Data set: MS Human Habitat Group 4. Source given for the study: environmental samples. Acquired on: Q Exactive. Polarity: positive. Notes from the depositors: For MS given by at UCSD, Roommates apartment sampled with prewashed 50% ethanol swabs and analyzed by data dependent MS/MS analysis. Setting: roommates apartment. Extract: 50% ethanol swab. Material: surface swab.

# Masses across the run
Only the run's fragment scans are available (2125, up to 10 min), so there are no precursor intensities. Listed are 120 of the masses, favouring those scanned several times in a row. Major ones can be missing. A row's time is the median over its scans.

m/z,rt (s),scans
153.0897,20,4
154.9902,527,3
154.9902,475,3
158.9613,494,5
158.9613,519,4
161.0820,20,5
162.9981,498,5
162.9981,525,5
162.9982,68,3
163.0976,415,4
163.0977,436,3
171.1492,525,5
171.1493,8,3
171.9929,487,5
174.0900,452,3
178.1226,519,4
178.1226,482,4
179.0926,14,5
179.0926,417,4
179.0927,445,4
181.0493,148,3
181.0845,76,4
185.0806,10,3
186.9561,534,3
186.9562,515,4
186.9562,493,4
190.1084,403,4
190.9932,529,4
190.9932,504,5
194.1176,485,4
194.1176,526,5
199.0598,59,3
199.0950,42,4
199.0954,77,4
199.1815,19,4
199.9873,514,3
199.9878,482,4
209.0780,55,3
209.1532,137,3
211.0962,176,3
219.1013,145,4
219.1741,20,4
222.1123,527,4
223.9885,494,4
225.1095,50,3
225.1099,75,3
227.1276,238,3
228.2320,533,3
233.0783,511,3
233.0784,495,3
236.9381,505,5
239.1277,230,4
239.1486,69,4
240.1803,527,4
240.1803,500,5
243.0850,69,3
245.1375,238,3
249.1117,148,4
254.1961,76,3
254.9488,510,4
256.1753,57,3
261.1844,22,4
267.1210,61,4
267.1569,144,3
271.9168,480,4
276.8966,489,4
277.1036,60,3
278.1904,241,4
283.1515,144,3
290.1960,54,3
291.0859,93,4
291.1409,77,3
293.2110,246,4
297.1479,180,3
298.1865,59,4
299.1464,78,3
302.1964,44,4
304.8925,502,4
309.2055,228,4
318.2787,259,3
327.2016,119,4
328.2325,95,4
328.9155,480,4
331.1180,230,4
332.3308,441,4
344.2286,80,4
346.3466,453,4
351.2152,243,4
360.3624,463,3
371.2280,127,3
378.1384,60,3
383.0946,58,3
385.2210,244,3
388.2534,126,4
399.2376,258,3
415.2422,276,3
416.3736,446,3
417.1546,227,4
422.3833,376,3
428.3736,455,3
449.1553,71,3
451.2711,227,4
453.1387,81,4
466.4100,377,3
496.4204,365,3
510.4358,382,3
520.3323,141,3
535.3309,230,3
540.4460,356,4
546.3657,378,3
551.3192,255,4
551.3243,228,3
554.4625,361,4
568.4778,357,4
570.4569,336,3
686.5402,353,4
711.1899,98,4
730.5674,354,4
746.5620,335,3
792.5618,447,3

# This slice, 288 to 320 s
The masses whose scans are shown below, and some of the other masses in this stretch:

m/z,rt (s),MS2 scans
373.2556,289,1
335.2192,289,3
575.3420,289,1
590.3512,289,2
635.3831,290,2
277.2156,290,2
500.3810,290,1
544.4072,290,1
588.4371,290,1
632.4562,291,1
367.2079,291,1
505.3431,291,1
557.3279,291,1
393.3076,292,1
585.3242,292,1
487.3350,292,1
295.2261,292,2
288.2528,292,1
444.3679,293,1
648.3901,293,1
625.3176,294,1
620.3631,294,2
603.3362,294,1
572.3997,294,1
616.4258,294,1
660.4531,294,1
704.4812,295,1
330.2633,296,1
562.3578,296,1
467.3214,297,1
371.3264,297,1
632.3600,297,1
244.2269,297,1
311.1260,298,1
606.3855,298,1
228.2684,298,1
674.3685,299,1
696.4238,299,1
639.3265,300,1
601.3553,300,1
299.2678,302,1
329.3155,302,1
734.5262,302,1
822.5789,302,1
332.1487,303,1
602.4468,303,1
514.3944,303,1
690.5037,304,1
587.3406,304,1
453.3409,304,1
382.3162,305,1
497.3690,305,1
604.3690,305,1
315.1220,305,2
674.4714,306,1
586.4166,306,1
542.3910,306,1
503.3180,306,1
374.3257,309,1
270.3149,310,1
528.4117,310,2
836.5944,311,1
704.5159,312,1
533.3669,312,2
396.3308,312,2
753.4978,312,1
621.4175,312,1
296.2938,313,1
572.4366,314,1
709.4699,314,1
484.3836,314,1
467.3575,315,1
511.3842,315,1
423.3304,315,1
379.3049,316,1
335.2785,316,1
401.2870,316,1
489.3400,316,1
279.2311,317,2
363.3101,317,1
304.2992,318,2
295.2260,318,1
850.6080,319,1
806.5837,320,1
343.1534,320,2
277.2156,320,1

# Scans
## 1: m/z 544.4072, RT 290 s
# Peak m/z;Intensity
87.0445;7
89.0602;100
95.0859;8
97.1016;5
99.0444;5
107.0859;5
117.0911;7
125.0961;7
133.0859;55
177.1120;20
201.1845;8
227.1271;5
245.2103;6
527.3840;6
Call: Tentatively CCCCCCCCOCCOCCOCCOCCOCCOCCOCCOCCOCCO (C26H54O10, [M+NH4]+). Class: Organooxygen compounds. This scan alone may not settle the call.
Peaks: 87.0445 C4H7O2+ | 89.0602 C4H9O2+ | 95.0859 C7H11+ | 97.1016 C7H13+ | 99.0444 C5H7O2+ | 107.0859 C8H11+ | 117.0911 C6H13O2+ | 125.0961 C8H13O+ | 177.1120 C8H17O4+ | 201.1845 C12H25O2+ | 227.1271 C12H19O4+ | 245.2103 C14H29O3+
Chance of each structure for C26H54O10 [M+NH4]+: 0.55 CCCCCCCCOCCOCCOCCOCCOCCOCCOCCOCCOCCO | 0.03 CCCCC(CC)COCCOCCOCCOCCOCCOCCOCCOCCOCCO | 0.42 none of these

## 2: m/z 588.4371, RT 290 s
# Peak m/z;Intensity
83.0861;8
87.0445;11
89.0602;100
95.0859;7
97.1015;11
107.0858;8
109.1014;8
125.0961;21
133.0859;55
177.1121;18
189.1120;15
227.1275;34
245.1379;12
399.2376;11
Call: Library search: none. Formula: undetermined. Small ions: 109.1014 C8H13+, 107.0858 C8H11+, 97.1015 C7H13+, 95.0859 C7H11+, 89.0602 C4H9O2+, 87.0445 C4H7O2+, 83.0861 C6H11+. Often a marker: 89.0602 (polyethylene glycol unit); isomers are possible.

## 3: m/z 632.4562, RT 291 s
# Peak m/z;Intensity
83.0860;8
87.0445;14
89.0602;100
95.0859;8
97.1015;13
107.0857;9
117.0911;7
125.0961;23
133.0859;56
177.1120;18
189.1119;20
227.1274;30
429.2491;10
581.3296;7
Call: Tentatively CCCCCCCCOCCOCCOCCOCCOCCOCCOCCOCCOCCOCCOCCO or a related isomer (C30H62O12, [M+NH4]+). Class: Organooxygen compounds.
Peaks: 83.0860 C6H11+ | 87.0445 C4H7O2+ | 89.0602 C4H9O2+ | 95.0859 C7H11+ | 97.1015 C7H13+ | 107.0857 C8H11+ | 117.0911 C6H13O2+ | 125.0961 C8H13O+ | 177.1120 C8H17O4+ | 189.1119 C9H17O4+ | 227.1274 C12H19O4+
Chance of each structure for C30H62O12 [M+NH4]+: 0.37 CCCCCCCCOCCOCCOCCOCCOCCOCCOCCOCCOCCOCCOCCO | 0.63 none of these

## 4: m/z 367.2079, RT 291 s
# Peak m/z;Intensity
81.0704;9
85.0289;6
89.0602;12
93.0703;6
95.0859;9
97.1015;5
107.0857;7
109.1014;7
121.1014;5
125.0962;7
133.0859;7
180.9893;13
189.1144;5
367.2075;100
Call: Likely formula C18H32O6 ([M+Na]+, ion C18H32NaO6+). This ion alone may not settle the call.
Peaks: 81.0704 C6H9+ | 85.0289 C4H5O2+ | 89.0602 C4H9O2+ | 93.0703 C7H9+ | 95.0859 C7H11+ | 97.1015 C7H13+ | 107.0857 C8H11+ | 109.1014 C8H13+ | 121.1014 C9H13+ | 125.0962 C8H13O+ | 367.2075 precursor

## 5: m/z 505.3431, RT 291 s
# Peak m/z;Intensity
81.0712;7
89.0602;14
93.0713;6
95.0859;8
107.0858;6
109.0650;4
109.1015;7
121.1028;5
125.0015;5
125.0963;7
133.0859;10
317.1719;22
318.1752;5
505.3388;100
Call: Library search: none. Formula: undetermined. Small ions: 125.0963 C8H13O+, 109.1015 C8H13+, 109.0650 C7H9O+, 107.0858 C8H11+, 95.0859 C7H11+, 89.0602 C4H9O2+. Often a marker: 89.0602 (polyethylene glycol unit); isomers are possible.

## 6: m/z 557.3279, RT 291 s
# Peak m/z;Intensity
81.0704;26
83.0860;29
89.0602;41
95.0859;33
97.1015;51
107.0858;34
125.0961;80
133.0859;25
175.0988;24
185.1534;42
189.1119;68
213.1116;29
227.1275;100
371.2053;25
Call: Tentative composition C29H49O10+. This ion alone may not settle the call.
Peaks: 81.0704 C6H9+ | 83.0860 C6H11+ | 89.0602 C4H9O2+ | 95.0859 C7H11+ | 97.1015 C7H13+ | 107.0858 C8H11+ | 125.0961 C8H13O+ | 185.1534 C11H21O2+ | 189.1119 C9H17O4+ | 213.1116 C11H17O4+ | 227.1275 C12H19O4+ | 371.2053 C19H31O7+ (loss of C10H18O3)

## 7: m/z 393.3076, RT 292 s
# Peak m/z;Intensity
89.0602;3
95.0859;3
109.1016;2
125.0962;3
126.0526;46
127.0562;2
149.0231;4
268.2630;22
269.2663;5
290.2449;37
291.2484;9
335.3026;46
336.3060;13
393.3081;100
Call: Likely Myristamidopropyl betaine, CCCCCCCCCCCCCC(=O)NCCC[N+](C)(C)CC(=O)[O-] or a close isomer (C21H42N2O3, [M+Na]+). Class: Carboxylic acids and derivatives.
Peaks: 95.0859 C7H11+ | 109.1016 C8H13+ | 125.0962 C8H13O+ | 126.0526 C4H9NNaO2+ | 268.2630 C17H34NO+ (loss of C4H8NNaO2) | 290.2449 C17H33NNaO+ (loss of C4H9NO2) | 335.3026 C19H40N2NaO+ (loss of C2H2O2) | 393.3081 precursor

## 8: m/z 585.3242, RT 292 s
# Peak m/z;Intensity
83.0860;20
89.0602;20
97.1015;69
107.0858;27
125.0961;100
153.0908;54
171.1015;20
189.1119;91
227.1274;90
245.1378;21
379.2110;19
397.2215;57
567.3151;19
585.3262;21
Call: Tentative composition C30H49O11+.
Peaks: 83.0860 C6H11+ | 89.0602 C4H9O2+ | 97.1015 C7H13+ | 107.0858 C8H11+ | 125.0961 C8H13O+ | 153.0908 C9H13O2+ | 171.1015 C9H15O3+ | 189.1119 C9H17O4+ | 227.1274 C12H19O4+ | 245.1378 C12H21O5+ | 379.2110 C21H31O6+ | 397.2215 C21H33O7+ (loss of C9H16O4) | 567.3151 C30H47O10+ (loss of H2O) | 585.3262 precursor

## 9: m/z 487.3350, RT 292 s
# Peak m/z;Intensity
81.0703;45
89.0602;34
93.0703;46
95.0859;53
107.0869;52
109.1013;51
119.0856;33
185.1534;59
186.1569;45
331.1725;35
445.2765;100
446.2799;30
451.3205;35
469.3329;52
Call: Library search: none. Formula: undetermined. Small ions: 119.0856 C9H11+, 109.1013 C8H13+, 95.0859 C7H11+, 93.0703 C7H9+, 89.0602 C4H9O2+, 81.0703 C6H9+. Often a marker: 89.0602 (polyethylene glycol unit); isomers are possible.

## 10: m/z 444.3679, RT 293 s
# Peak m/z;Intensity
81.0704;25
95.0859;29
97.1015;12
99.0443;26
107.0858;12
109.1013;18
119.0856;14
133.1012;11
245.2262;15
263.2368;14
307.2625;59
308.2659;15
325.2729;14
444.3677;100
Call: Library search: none. Candidate ion formulas, none certain: C25H50NO5+ 0.40. Small ions: 119.0856 C9H11+, 109.1013 C8H13+, 107.0858 C8H11+, 99.0443 C5H7O2+, 97.1015 C7H13+, 95.0859 C7H11+, 81.0704 C6H9+.

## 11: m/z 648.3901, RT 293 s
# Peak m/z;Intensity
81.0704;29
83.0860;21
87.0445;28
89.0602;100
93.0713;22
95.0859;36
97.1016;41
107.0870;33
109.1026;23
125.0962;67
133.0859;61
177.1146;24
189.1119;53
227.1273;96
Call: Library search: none. Formula: undetermined. Small ions: 125.0962 C8H13O+, 97.1016 C7H13+, 95.0859 C7H11+, 89.0602 C4H9O2+, 87.0445 C4H7O2+, 83.0860 C6H11+, 81.0704 C6H9+. Often a marker: 89.0602 (polyethylene glycol unit); isomers are possible.

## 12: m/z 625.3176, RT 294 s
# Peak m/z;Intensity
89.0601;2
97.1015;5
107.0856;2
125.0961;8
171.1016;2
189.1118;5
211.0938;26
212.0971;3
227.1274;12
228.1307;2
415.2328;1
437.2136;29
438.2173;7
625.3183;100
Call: Tentative composition C30H50NaO12+.
Peaks: 89.0601 C4H9O2+ | 97.1015 C7H13+ | 107.0856 C8H11+ | 125.0961 C8H13O+ | 171.1016 C9H15O3+ | 189.1118 C9H17O4+ | 211.0938 C9H16NaO4+ | 227.1274 C12H19O4+ | 415.2328 C21H35O8+ | 437.2136 C21H34NaO8+ (loss of C9H16O4) | 625.3183 precursor

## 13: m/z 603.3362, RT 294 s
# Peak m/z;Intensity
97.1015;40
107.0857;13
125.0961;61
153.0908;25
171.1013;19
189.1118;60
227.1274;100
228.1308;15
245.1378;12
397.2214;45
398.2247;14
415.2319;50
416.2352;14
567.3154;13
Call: Tentative composition C30H51O12+.
Peaks: 97.1015 C7H13+ | 107.0857 C8H11+ | 125.0961 C8H13O+ | 153.0908 C9H13O2+ | 171.1013 C9H15O3+ | 189.1118 C9H17O4+ | 227.1274 C12H19O4+ | 245.1378 C12H21O5+ | 397.2214 C21H33O7+ | 415.2319 C21H35O8+ (loss of C9H16O4) | 567.3154 C30H47O10+ (loss of 2 H2O)

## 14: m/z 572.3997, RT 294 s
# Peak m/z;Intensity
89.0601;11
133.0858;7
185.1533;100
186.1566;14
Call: Tentatively CCCCCCCCC(=O)OCCOCCOCCOCCOCCOCCOCCOCCOCCO (C27H54O11, [M+NH4]+). Class: Fatty Acyls.
Peaks: 89.0601 C4H9O2+ | 185.1533 C11H21O2+
Chance of each structure for C27H54O11 [M+NH4]+: 0.62 CCCCCCCCC(=O)OCCOCCOCCOCCOCCOCCOCCOCCOCCO | 0.38 none of these

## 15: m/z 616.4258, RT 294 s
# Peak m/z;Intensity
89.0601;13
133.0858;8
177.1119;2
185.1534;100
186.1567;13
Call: Tentatively CCCCCCCCC(=O)OCCOCCOCCOCCOCCOCCOCCOCCOCCOCCO (C29H58O12, [M+NH4]+). Class: Fatty Acyls.
Peaks: 89.0601 C4H9O2+ | 185.1534 C11H21O2+
Chance of each structure for C29H58O12 [M+NH4]+: 0.64 CCCCCCCCC(=O)OCCOCCOCCOCCOCCOCCOCCOCCOCCOCCO | 0.36 none of these

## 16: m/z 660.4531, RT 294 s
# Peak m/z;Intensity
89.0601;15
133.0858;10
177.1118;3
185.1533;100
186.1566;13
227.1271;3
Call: Likely CCCCCCCCC(=O)OCCOCCOCCOCCOCCOCCOCCOCCOCCOCCOCCO (C31H62O13, [M+NH4]+). Class: Fatty Acyls.
Peaks: 89.0601 C4H9O2+ | 185.1533 C11H21O2+
Chance of each structure for C31H62O13 [M+NH4]+: 0.72 CCCCCCCCC(=O)OCCOCCOCCOCCOCCOCCOCCOCCOCCOCCOCCO | 0.28 none of these

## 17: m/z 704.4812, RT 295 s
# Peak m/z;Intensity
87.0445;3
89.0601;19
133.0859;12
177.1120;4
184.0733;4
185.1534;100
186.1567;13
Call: Tentatively CCCCCCCCC(=O)OCCOCCOCCOCCOCCOCCOCCOCCOCCOCCOCCOCCO (C33H66O14, [M+NH4]+). Class: Fatty Acyls.
Peaks: 89.0601 C4H9O2+ | 185.1534 C11H21O2+
Chance of each structure for C33H66O14 [M+NH4]+: 0.68 CCCCCCCCC(=O)OCCOCCOCCOCCOCCOCCOCCOCCOCCOCCOCCOCCO | 0.32 none of these

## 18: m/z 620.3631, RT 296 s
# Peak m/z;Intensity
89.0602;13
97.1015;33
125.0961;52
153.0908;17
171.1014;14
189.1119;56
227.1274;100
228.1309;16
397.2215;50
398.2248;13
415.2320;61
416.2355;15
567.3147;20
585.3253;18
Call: Tentative composition C30H54NO12+.
Peaks: 89.0602 C4H9O2+ | 97.1015 C7H13+ | 125.0961 C8H13O+ | 153.0908 C9H13O2+ | 171.1014 C9H15O3+ | 189.1119 C9H17O4+ | 227.1274 C12H19O4+ | 397.2215 C21H33O7+ | 415.2320 C21H35O8+ | 567.3147 C30H47O10+ (loss of 2 H2O + NH3) | 585.3253 C30H49O11+ (loss of H2O + NH3)

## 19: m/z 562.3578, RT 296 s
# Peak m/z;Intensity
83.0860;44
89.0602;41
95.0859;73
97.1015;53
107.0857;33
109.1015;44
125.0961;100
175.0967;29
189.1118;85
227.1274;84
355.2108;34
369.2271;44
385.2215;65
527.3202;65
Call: Tentative composition C28H52NO10+.
Peaks: 83.0860 C6H11+ | 89.0602 C4H9O2+ | 95.0859 C7H11+ | 97.1015 C7H13+ | 107.0857 C8H11+ | 109.1015 C8H13+ | 125.0961 C8H13O+ | 175.0967 C8H15O4+ | 189.1118 C9H17O4+ | 227.1274 C12H19O4+ | 355.2108 C19H31O6+ | 369.2271 C20H33O6+ (loss of C8H19NO4) | 385.2215 C20H33O7+ (loss of C8H19NO3) | 527.3202 C28H47O9+ (loss of H2O + NH3)

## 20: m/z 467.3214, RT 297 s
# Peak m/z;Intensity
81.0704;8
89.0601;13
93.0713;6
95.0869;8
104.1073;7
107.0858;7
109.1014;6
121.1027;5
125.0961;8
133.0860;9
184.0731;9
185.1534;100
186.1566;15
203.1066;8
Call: Tentative composition C23H47O9+. This ion alone may not settle the call.
Peaks: 81.0704 C6H9+ | 89.0601 C4H9O2+ | 107.0858 C8H11+ | 109.1014 C8H13+ | 125.0961 C8H13O+ | 185.1534 C11H21O2+ | 203.1066 C13H15O2+

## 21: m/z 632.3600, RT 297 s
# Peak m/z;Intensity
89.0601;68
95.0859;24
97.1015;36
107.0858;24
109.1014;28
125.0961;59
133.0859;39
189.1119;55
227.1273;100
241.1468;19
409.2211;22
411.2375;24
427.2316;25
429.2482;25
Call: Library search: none. Candidate ion formulas, none certain: C31H54NO12+ 0.14; C35H54NO7S+ 0.09. Small ions: 125.0961 C8H13O+, 109.1014 C8H13+, 107.0858 C8H11+, 97.1015 C7H13+, 95.0859 C7H11+, 89.0601 C4H9O2+. Often a marker: 89.0601 (polyethylene glycol unit); isomers are possible.

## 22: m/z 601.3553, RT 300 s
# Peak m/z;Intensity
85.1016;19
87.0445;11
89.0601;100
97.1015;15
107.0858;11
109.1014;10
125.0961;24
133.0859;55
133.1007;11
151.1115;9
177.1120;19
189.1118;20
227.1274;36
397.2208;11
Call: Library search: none. Candidate ion formulas, none certain: C31H53O11+ 0.20. Small ions: 125.0961 C8H13O+, 109.1014 C8H13+, 107.0858 C8H11+, 97.1015 C7H13+, 89.0601 C4H9O2+, 87.0445 C4H7O2+, 85.1016 C6H13+. Often a marker: 89.0601 (polyethylene glycol unit); isomers are possible.

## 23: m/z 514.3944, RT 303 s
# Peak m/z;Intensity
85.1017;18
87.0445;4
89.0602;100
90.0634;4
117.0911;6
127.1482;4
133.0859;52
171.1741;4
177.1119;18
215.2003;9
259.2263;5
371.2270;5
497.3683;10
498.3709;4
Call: Tentatively CCCCCCCCCOCCOCCOCCOCCOCCOCCOCCOCCO (C25H52O9, [M+NH4]+). Class: Organooxygen compounds.
Peaks: 85.1017 C6H13+ | 87.0445 C4H7O2+ | 89.0602 C4H9O2+ | 117.0911 C6H13O2+ | 127.1482 C9H19+ | 177.1119 C8H17O4+ | 215.2003 C13H27O2+ | 259.2263 C15H31O3+ | 371.2270 C16H35O9+ (loss of C9H21N) | 497.3683 C25H53O9+ (loss of NH3)
Chance of each structure for C25H52O9 [M+NH4]+: 0.65 CCCCCCCCCOCCOCCOCCOCCOCCOCCOCCOCCO | 0.35 none of these

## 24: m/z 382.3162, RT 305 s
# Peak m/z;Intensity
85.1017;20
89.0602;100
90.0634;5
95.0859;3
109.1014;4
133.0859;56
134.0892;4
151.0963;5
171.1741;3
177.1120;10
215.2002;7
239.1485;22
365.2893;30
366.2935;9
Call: Tentatively 3,6,9,12,15-Pentaoxatetracosan-1-ol, CCCCCCCCCOCCOCCOCCOCCOCCO or a related isomer (C19H40O6, [M+NH4]+). Class: Organooxygen compounds.
Peaks: 85.1017 C6H13+ | 89.0602 C4H9O2+ | 151.0963 C6H15O4+ | 177.1120 C8H17O4+ | 239.1485 C10H23O6+ (loss of C9H21N) | 365.2893 C19H41O6+ (loss of NH3)
Chance of each structure for C19H40O6 [M+NH4]+: 0.32 3,6,9,12,15-Pentaoxatetracosan-1-ol, CCCCCCCCCOCCOCCOCCOCCOCCO | 0.68 none of these

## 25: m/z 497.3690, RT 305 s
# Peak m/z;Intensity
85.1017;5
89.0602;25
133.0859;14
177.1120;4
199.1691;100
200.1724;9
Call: Appears at about the same time as scan 23, and together they fit one molecule, C25H52O9, as [M+NH4]+ there and [M+H]+ here. The ion is then C25H53O9+.
Peaks: 85.1017 C6H13+ | 89.0602 C4H9O2+ | 199.1691 C12H23O2+

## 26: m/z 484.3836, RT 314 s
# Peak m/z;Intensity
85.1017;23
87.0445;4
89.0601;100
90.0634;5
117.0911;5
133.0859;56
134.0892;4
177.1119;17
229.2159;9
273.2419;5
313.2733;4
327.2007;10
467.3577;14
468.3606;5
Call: Tentatively CCCCCCCCCCOCCOCCOCCOCCOCCOCCOCCO or a related isomer (C24H50O8, [M+NH4]+). Class: Organooxygen compounds.
Peaks: 85.1017 C6H13+ | 87.0445 C4H7O2+ | 89.0601 C4H9O2+ | 117.0911 C6H13O2+ | 177.1119 C8H17O4+ | 229.2159 C14H29O2+ | 327.2007 C14H31O8+ (loss of C10H23N) | 467.3577 C24H51O8+ (loss of NH3)

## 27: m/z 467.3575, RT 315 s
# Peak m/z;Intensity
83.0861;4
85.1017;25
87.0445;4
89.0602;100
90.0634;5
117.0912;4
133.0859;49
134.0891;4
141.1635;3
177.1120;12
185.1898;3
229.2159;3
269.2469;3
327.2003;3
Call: Elutes with scan 26, and together they fit one molecule, C24H50O8, as [M+NH4]+ there and [M+H]+ here. So this ion is probably C24H51O8+.
Peaks: 85.1017 C6H13+ | 89.0602 C4H9O2+ | 117.0912 C6H13O2+ | 177.1120 C8H17O4+
Chance of each structure for C24H50O8 [M+H]+: 0.47 CCCCCCCCCCOCCOCCOCCOCCOCCOCCOCCO | 0.53 none of these

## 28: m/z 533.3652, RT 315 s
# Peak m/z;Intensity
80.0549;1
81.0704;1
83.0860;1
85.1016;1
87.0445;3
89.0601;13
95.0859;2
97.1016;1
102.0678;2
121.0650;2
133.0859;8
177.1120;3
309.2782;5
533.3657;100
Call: Tentatively CCCCCCCCCCOCCOCCOCCOCCOCCOCCOCCOCCO or a related isomer (C26H54O9, [M+Na]+). Class: Organooxygen compounds. This ion alone may not settle the call.
Peaks: 81.0704 C6H9+ | 83.0860 C6H11+ | 85.1016 C6H13+ | 87.0445 C4H7O2+ | 89.0601 C4H9O2+ | 95.0859 C7H11+ | 97.1016 C7H13+ | 121.0650 C8H9O+ | 177.1120 C8H17O4+ | 309.2782 C18H38NaO2+ | 533.3657 precursor

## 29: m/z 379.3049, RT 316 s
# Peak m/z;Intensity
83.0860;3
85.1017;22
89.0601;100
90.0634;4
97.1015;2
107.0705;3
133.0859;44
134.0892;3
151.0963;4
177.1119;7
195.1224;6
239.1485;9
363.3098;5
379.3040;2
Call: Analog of Laureth-5 (CCCCCCCCCCCCOCCOCCOCCOCCOCCO); mass difference -28.0313, -C2H4. That gives C20H42O6 ([M+H]+). Reads as C2H4 fewer (chain two carbons shorter). Treat the relationship as a lead only.
Peaks: 83.0860 C6H11+ | 85.1017 C6H13+ | 89.0601 C4H9O2+ | 97.1015 C7H13+ | 151.0963 C6H15O4+ | 177.1119 C8H17O4+ | 195.1224 C8H19O5+ (loss of C12H24O) | 239.1485 C10H23O6+ (loss of C10H20) | 379.3040 precursor

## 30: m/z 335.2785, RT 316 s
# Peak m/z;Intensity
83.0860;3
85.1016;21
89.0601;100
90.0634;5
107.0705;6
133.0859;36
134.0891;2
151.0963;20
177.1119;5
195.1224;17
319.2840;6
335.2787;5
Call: Likely formula C18H38O5 ([M+H]+, ion C18H39O5+). Class: Organooxygen compounds.
Peaks: 85.1016 C6H13+ | 107.0705 C4H11O3+ | 151.0963 C6H15O4+ (loss of C12H24O) | 195.1224 C8H19O5+ (loss of C10H20) | 335.2787 precursor
Chance of each structure for C18H38O5 [M+H]+: 0.44 2-[2-[2-(2-decoxyethoxy)ethoxy]ethoxy]ethanol, CCCCCCCCCCOCCOCCOCCOCCO | 0.04 2-[2-[2-[2-(8-methylnonoxy)ethoxy]ethoxy]ethoxy]ethanol, CC(C)CCCCCCCOCCOCCOCCOCCO | 0.03 2-[2-[2-[2-(3-methylnonoxy)ethoxy]ethoxy]ethoxy]ethanol, CCCCCCC(C)CCOCCOCCOCCOCCO | 0.49 none of these

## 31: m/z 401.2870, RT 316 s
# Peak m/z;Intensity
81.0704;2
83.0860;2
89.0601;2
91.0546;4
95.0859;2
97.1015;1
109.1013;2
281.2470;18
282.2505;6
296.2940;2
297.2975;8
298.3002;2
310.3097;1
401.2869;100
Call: Appears at about the same time as scan 29, and together they fit one molecule, C20H42O6, as [M+H]+ there and [M+Na]+ here. Tentatively CCCCCC(C)CCCOCCOCCOCCOCCOCCO or a related isomer (C20H42O6, [M+Na]+). Class: Organooxygen compounds. This ion alone may not settle the call.
Peaks: 81.0704 C6H9+ | 83.0860 C6H11+ | 89.0601 C4H9O2+ | 91.0546 C7H7+ | 95.0859 C7H11+ | 97.1015 C7H13+ | 109.1013 C8H13+ | 281.2470 C18H33O2+ | 401.2869 precursor

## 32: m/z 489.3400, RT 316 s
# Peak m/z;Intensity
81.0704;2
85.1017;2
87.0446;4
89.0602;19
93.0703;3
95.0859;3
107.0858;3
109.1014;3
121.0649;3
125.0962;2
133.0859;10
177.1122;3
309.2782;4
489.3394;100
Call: Comes out with scan 26, and together they fit one molecule, C24H50O8, as [M+NH4]+ there and [M+Na]+ here. Tentatively CCCCCCCCCCOCCOCCOCCOCCOCCOCCOCCO or a related isomer (C24H50O8, [M+Na]+). Class: Organooxygen compounds. This ion alone may not settle the call.
Peaks: 81.0704 C6H9+ | 85.1017 C6H13+ | 87.0446 C4H7O2+ | 89.0602 C4H9O2+ | 93.0703 C7H9+ | 95.0859 C7H11+ | 107.0858 C8H11+ | 109.1014 C8H13+ | 121.0649 C8H9O+ | 125.0962 C8H13O+ | 177.1122 C8H17O4+ | 309.2782 C18H38NaO2+ (loss of C6H12O6) | 489.3394 precursor

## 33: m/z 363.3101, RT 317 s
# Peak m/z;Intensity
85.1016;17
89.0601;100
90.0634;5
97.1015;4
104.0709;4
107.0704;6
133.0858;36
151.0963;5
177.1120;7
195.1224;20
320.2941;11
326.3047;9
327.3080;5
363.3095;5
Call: The ion is C20H43O5+. Class: Organooxygen compounds.
Peaks: 85.1016 C6H13+ | 107.0704 C4H11O3+ | 151.0963 C6H15O4+ | 195.1224 C8H19O5+ (loss of C12H24) | 363.3095 precursor

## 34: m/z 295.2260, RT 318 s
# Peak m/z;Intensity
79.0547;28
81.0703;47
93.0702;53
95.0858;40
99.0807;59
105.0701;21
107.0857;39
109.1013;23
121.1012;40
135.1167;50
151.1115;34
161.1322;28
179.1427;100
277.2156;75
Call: FA 18:3;O, C18H30O3, [M+H]+ (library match). The places of the oxygens and of any double bond are not determined. Belongs to fatty acid.
Peaks: 79.0547 C6H7+ | 81.0703 C6H9+ | 93.0702 C7H9+ | 95.0858 C7H11+ | 99.0807 C6H11O+ (loss of C12H20O2) | 105.0701 C8H9+ (loss of C10H22O3) | 107.0857 C8H11+ (loss of C10H20O3) | 109.1013 C8H13+ (loss of C10H18O3) | 121.1012 C9H13+ (loss of C9H18O3) | 135.1167 C10H15+ (loss of C8H16O3) | 151.1115 C10H15O+ (loss of C8H16O2) | 161.1322 C12H17+ (loss of C6H14O3) | 179.1427 C12H19O+ (loss of C6H12O2) | 277.2156 C18H29O2+ (loss of H2O)

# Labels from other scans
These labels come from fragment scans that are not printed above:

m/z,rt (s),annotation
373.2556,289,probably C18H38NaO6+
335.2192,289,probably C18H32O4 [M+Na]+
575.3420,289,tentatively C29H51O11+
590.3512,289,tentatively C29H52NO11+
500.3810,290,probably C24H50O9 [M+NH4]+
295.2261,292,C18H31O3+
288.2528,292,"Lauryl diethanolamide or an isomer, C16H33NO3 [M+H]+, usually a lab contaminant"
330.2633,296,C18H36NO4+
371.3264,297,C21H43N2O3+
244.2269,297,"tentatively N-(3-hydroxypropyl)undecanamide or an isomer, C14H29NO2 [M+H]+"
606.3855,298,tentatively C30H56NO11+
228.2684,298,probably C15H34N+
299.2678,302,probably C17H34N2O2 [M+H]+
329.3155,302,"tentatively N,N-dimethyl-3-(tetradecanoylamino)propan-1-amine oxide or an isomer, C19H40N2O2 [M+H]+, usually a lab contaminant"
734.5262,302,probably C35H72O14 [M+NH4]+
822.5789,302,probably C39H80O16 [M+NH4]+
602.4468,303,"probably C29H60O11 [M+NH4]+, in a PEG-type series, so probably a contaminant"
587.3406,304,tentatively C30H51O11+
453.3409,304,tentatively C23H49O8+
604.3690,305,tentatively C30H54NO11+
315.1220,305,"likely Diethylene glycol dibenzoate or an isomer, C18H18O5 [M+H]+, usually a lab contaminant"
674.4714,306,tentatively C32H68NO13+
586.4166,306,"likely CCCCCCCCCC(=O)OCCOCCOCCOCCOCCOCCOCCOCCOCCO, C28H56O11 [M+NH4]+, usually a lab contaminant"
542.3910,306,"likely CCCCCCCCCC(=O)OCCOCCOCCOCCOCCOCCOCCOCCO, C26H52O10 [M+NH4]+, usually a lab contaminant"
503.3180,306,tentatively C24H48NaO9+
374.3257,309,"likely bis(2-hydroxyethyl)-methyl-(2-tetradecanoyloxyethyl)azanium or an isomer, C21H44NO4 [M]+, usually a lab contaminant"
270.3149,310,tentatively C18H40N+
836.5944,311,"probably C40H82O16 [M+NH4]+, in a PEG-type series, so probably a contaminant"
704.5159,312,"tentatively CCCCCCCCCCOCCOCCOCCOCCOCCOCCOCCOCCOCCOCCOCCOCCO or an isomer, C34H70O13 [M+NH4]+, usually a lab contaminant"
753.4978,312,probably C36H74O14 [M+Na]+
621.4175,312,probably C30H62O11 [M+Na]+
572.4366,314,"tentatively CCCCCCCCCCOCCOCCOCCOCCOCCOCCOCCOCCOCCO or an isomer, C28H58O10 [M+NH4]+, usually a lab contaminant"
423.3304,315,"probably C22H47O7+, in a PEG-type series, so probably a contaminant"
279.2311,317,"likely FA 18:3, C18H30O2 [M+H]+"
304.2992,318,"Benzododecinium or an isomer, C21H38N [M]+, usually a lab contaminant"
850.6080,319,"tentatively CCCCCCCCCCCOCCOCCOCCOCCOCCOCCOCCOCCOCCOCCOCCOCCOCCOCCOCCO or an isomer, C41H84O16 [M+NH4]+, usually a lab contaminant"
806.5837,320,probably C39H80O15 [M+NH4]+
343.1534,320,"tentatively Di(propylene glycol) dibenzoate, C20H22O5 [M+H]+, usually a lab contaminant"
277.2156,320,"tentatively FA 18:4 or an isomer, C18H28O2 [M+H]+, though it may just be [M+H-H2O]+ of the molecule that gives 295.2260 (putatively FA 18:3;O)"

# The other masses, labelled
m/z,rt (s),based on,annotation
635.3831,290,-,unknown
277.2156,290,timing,probably [M+H-2H2O]+ of the molecule that gives 335.2192 (C18H32O4)
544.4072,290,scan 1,"tentatively CCCCCCCCOCCOCCOCCOCCOCCOCCOCCOCCOCCO, C26H54O10 [M+NH4]+, usually a lab contaminant"
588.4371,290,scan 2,unknown
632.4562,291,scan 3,"tentatively CCCCCCCCOCCOCCOCCOCCOCCOCCOCCOCCOCCOCCOCCO or an isomer, C30H62O12 [M+NH4]+, usually a lab contaminant"
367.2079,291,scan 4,probably C18H32O6 [M+Na]+
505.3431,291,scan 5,unknown
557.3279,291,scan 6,tentatively C29H49O10+
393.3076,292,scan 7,"likely Myristamidopropyl betaine or an isomer, C21H42N2O3 [M+Na]+, usually a lab contaminant"
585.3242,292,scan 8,tentatively C30H49O11+
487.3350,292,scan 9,unknown
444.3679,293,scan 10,unknown
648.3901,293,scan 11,unknown
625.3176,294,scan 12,tentatively C30H50NaO12+
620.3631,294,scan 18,tentatively C30H54NO12+
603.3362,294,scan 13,tentatively C30H51O12+
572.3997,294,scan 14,"tentatively CCCCCCCCC(=O)OCCOCCOCCOCCOCCOCCOCCOCCOCCO, C27H54O11 [M+NH4]+, usually a lab contaminant"
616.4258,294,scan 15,"tentatively CCCCCCCCC(=O)OCCOCCOCCOCCOCCOCCOCCOCCOCCOCCO, C29H58O12 [M+NH4]+, usually a lab contaminant"
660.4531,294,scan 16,"likely CCCCCCCCC(=O)OCCOCCOCCOCCOCCOCCOCCOCCOCCOCCOCCO, C31H62O13 [M+NH4]+, usually a lab contaminant"
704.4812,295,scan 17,"tentatively CCCCCCCCC(=O)OCCOCCOCCOCCOCCOCCOCCOCCOCCOCCOCCOCCO, C33H66O14 [M+NH4]+, usually a lab contaminant"
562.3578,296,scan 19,tentatively C28H52NO10+
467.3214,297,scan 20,tentatively C23H47O9+
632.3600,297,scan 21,unknown
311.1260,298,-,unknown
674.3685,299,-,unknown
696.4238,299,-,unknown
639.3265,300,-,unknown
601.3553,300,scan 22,unknown
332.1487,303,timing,"probably [M+NH4]+ of the molecule that gives 315.1220 (likely Diethylene glycol dibenzoate or an isomer), usually a lab contaminant"
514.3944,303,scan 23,"tentatively CCCCCCCCCOCCOCCOCCOCCOCCOCCOCCOCCO, C25H52O9 [M+NH4]+, usually a lab contaminant"
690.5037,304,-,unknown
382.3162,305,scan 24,"tentatively 3,6,9,12,15-Pentaoxatetracosan-1-ol or an isomer, C19H40O6 [M+NH4]+, usually a lab contaminant"
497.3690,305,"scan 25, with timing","probably [M+H]+ of the molecule that gives 514.3944 (tentatively CCCCCCCCCOCCOCCOCCOCCOCCOCCOCCOCCO), usually a lab contaminant"
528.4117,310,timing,"probably [M+NH4]+ of the molecule that gives 533.3669 (tentatively CCCCCCCCCCOCCOCCOCCOCCOCCOCCOCCOCCO or an isomer), usually a lab contaminant"
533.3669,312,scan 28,"tentatively CCCCCCCCCCOCCOCCOCCOCCOCCOCCOCCOCCO or an isomer, C26H54O9 [M+Na]+, usually a lab contaminant"
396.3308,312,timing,"probably [M+NH4]+ of the molecule that gives 401.2870 (tentatively CCCCCC(C)CCCOCCOCCOCCOCCOCCO or an isomer), usually a lab contaminant"
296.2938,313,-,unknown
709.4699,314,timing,"probably [M+Na]+ of the molecule that gives 704.5159 (C34H70O13), usually a lab contaminant"
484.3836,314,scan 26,"tentatively CCCCCCCCCCOCCOCCOCCOCCOCCOCCOCCO or an isomer, C24H50O8 [M+NH4]+, usually a lab contaminant"
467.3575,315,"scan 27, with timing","probably [M+H]+ of the molecule that gives 484.3836 (tentatively CCCCCCCCCCOCCOCCOCCOCCOCCOCCOCCO or an isomer), usually a lab contaminant"
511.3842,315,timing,"probably [M+H]+ of the molecule that gives 533.3669 (tentatively CCCCCCCCCCOCCOCCOCCOCCOCCOCCOCCOCCO or an isomer), usually a lab contaminant"
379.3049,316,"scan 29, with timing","probably [M+H]+ of the molecule that gives 401.2870 (tentatively CCCCCC(C)CCCOCCOCCOCCOCCOCCO or an isomer), usually a lab contaminant"
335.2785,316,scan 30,"probably C18H38O5 [M+H]+, in a PEG-type series, so probably a contaminant"
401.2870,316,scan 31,"tentatively CCCCCC(C)CCCOCCOCCOCCOCCOCCO or an isomer, C20H42O6 [M+Na]+, usually a lab contaminant"
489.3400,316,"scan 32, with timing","probably [M+Na]+ of the molecule that gives 484.3836 (tentatively CCCCCCCCCCOCCOCCOCCOCCOCCOCCOCCO or an isomer), usually a lab contaminant"
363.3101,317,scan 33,"C20H43O5+, in a PEG-type series, so probably a contaminant"
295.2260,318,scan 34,"putatively FA 18:3;O, C18H30O3 [M+H]+"

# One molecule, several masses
- At 289 s, 2 masses probably come from one molecule, C18H32O4: 335.2192 [M+Na]+ and 277.2156 [M+H-2H2O]+.
- At 303 s, 2 masses probably come from one molecule, tentatively CCCCCCCCCOCCOCCOCCOCCOCCOCCOCCOCCO (C25H52O9), usually a lab contaminant: 514.3944 [M+NH4]+ and 497.3690 [M+H]+.
- At 305 s, 2 masses probably come from one molecule, likely Diethylene glycol dibenzoate or an isomer (C18H18O5), usually a lab contaminant: 315.1220 [M+H]+ and 332.1487 [M+NH4]+.
- At 312 s, 2 masses probably come from one molecule, tentatively CCCCCCCCCCOCCOCCOCCOCCOCCOCCOCCOCCOCCOCCOCCOCCO or an isomer (C34H70O13), usually a lab contaminant: 704.5159 [M+NH4]+ and 709.4699 [M+Na]+.
- At 312 s, 3 masses probably come from one molecule, tentatively CCCCCCCCCCOCCOCCOCCOCCOCCOCCOCCOCCO or an isomer (C26H54O9), usually a lab contaminant: 533.3669 [M+Na]+, 511.3842 [M+H]+ and 528.4117 [M+NH4]+.
- At 314 s, 3 masses probably come from one molecule, tentatively CCCCCCCCCCOCCOCCOCCOCCOCCOCCOCCO or an isomer (C24H50O8), usually a lab contaminant: 484.3836 [M+NH4]+, 467.3575 [M+H]+ and 489.3400 [M+Na]+.
- At 316 s, 3 masses probably come from one molecule, tentatively CCCCCC(C)CCCOCCOCCOCCOCCOCCO or an isomer (C20H42O6), usually a lab contaminant: 401.2870 [M+Na]+, 379.3049 [M+H]+ and 396.3308 [M+NH4]+.